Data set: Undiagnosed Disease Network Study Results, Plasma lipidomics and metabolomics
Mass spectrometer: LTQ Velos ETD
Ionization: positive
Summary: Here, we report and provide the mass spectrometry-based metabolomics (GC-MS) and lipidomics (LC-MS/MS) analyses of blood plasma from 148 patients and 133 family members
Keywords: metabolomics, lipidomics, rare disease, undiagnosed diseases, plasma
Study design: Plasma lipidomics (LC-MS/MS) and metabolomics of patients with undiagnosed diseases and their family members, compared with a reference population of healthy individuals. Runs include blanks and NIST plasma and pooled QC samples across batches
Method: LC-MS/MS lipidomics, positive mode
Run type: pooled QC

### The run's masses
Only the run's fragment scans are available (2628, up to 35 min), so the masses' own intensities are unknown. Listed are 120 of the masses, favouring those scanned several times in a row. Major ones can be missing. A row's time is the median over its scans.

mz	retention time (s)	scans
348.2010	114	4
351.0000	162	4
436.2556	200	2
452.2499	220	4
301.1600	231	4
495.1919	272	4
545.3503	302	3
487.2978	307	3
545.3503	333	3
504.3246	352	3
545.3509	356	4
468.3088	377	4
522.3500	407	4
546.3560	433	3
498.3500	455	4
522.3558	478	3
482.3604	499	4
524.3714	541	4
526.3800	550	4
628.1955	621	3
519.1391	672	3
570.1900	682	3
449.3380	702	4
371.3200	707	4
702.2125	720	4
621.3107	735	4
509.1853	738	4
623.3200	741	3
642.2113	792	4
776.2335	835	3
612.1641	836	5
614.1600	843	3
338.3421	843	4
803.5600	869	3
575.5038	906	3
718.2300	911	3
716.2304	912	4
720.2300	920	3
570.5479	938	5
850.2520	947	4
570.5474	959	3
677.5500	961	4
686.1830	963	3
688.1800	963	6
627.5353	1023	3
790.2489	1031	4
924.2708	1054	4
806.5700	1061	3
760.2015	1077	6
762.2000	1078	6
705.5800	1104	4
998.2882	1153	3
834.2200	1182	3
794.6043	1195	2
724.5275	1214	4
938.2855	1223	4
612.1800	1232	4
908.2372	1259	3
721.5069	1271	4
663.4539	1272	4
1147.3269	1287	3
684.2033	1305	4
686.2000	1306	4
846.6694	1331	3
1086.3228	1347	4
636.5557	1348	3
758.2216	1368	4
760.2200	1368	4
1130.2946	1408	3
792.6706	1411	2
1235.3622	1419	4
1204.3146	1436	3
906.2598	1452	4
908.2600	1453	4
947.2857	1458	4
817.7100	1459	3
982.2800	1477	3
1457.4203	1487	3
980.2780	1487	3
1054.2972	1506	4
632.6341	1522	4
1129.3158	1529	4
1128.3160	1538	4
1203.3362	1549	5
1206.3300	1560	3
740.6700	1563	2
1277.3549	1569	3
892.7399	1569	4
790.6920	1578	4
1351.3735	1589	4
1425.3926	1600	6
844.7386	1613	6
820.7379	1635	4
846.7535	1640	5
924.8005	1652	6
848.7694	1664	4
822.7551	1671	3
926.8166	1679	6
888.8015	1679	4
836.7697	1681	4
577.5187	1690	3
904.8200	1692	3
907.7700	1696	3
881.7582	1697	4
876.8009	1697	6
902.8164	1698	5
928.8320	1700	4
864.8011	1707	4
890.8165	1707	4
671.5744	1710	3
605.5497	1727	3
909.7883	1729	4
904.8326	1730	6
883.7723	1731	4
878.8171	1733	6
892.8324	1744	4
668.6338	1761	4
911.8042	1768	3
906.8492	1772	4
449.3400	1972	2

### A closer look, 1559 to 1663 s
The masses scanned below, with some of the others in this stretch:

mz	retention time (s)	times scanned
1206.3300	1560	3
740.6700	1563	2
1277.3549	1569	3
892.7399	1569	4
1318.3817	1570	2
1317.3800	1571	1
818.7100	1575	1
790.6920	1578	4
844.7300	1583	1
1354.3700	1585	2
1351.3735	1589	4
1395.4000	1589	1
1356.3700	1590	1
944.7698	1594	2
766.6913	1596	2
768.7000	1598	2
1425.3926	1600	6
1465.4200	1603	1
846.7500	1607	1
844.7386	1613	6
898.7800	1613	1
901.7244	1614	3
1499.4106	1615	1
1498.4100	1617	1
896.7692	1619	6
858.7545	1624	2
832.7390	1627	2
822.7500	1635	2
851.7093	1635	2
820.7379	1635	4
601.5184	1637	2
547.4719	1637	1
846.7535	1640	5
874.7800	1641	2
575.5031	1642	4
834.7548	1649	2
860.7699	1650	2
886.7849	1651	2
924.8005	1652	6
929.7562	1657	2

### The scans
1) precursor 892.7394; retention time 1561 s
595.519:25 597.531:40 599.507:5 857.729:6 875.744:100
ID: Ion formula probably C57H98NO6+. A better scan would help confirm this.

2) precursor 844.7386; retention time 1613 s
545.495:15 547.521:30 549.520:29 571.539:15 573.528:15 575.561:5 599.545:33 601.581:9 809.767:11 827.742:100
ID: Composition C53H98NO6+; not identified further. A better scan would help confirm this.

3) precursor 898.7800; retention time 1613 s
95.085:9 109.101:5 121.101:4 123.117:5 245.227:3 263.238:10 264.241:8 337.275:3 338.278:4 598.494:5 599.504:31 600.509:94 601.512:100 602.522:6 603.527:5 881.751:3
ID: Composition C57H102NO6+; not identified further. Likely class: Glycerolipids. The selected precursor is its M+2 isotope peak.

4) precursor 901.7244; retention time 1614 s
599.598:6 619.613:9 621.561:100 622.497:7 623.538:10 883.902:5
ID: Ion formula probably C57H98NaO6+.
Fragment ions: 599.598 = C38H79O4+

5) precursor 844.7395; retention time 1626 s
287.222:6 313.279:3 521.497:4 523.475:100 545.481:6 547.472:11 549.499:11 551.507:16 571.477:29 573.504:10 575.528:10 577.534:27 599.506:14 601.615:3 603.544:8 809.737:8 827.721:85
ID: Composition C53H98NO6+; not identified further. A better scan would help confirm this.

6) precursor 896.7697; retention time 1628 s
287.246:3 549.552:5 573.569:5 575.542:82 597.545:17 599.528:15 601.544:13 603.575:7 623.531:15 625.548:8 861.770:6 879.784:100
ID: Composition C57H102NO6+; not identified further. Likely class: Glycerolipids.
Fragment ions: 623.531 = C41H69NO3+•; 597.545 = C37H73O5+; 575.542 = C38H71O3+

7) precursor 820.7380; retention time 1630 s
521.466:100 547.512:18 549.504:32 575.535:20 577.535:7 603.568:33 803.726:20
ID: Ion formula probably C51H98NO6+.

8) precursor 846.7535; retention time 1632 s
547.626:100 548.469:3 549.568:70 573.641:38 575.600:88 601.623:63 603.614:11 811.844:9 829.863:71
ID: Composition C53H100NO6+; not identified further. A better scan would help confirm this.

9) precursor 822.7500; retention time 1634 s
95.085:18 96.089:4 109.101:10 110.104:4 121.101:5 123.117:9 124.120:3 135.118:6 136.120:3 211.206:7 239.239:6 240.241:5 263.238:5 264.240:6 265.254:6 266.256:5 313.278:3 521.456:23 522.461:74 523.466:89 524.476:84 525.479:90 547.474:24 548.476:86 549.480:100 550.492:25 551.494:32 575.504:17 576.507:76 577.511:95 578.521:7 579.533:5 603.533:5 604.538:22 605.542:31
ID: Ion formula probably C51H100NO6+.

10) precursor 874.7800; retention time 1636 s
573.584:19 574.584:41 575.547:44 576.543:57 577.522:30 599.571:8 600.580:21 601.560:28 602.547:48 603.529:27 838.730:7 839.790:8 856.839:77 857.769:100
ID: Ion formula probably C55H104NO6+. A better scan would help confirm this.

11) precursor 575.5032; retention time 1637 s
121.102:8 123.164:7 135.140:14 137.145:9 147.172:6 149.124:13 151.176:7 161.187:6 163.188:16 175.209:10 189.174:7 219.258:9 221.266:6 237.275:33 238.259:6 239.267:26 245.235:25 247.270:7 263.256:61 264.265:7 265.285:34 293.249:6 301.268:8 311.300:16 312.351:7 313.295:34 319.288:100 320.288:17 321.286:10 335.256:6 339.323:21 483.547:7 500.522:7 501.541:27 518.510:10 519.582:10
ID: Composition C37H67O4+; not identified further. A better scan would help confirm this.

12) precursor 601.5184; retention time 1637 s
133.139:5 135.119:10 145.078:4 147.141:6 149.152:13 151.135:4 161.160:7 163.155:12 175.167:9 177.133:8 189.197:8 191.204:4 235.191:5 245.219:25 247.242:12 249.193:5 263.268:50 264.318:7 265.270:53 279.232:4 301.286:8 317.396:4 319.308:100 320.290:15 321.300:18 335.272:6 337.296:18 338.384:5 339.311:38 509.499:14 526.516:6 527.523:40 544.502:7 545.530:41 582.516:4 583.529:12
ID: Ion formula probably C39H69O4+. A better scan would help confirm this.

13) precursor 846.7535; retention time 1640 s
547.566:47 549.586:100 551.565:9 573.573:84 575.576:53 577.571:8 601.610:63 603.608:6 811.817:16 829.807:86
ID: Ion formula probably C53H100NO6+.

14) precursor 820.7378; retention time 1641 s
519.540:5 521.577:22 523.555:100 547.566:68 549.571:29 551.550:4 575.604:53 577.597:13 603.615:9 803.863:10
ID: Ion formula probably C51H98NO6+. A better scan would help confirm this.

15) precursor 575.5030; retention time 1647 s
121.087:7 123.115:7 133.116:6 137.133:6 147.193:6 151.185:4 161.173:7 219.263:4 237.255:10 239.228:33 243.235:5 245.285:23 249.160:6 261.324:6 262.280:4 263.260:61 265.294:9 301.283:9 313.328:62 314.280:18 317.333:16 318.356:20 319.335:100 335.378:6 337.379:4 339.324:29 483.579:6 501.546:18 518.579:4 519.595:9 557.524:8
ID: Composition C37H67O4+; not identified further. A better scan would help confirm this.

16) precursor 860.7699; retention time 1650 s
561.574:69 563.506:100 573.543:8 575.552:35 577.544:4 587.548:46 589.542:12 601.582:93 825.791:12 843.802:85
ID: Composition C54H102NO6+; not identified further. Likely class: Glycerolipids.
Fragment ions: 601.582 = C40H75NO2+•; 589.542 = C35H73O6+; 573.543 = C35H73O5+; 563.506 = C36H67O4+

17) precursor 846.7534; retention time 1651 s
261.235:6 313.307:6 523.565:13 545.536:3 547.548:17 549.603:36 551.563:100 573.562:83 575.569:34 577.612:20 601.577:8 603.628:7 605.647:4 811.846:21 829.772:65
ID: Composition C53H100NO6+; not identified further. Likely class: Glycerolipids. A better scan would help confirm this.
Fragment ions: 601.577 = C37H77O5+; 573.562 = C39H73O2+; 547.548 = C37H71O2+

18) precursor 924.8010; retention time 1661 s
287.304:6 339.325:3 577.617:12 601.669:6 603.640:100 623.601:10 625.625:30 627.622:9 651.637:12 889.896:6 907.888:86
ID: Ion formula probably C59H106NO6+.

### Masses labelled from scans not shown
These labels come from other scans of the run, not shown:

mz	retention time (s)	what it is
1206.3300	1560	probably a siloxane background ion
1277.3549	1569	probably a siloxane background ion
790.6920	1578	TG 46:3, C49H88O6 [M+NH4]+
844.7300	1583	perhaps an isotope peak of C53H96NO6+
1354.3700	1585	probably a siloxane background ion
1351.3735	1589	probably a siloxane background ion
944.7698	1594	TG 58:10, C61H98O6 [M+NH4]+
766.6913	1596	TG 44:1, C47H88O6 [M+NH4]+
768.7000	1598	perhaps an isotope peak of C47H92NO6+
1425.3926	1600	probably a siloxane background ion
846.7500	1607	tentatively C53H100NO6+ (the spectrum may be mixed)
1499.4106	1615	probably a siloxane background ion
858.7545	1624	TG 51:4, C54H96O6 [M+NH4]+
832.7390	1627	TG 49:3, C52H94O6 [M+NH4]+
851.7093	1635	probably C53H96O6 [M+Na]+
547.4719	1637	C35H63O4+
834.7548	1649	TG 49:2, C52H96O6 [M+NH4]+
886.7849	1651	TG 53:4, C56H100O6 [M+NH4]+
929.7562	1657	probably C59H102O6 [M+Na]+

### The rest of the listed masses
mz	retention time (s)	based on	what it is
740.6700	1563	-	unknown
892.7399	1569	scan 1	tentatively C57H98NO6+
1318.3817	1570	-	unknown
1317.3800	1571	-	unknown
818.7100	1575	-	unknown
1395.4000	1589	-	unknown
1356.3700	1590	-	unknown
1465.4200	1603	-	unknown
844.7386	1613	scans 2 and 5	probably C53H98NO6+
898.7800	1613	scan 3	perhaps an isotope peak of C57H102NO6+
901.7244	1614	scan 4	tentatively C57H98NaO6+
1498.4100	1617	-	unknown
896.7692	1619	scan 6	C57H102NO6+
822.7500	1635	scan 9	tentatively C51H100NO6+
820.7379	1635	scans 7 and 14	tentatively C51H98NO6+
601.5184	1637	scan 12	tentatively C39H69O4+
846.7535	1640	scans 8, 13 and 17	probably C53H100NO6+
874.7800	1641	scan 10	tentatively C55H104NO6+
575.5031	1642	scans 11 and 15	probably C37H67O4+
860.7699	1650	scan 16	C54H102NO6+
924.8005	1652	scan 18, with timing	probably [M+NH4]+ of the molecule that gives 929.7562 (C59H102O6)

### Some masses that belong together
- At 1657 s, 2 masses probably come from one molecule, C59H102O6: 929.7562 [M+Na]+ and 924.8005 [M+NH4]+.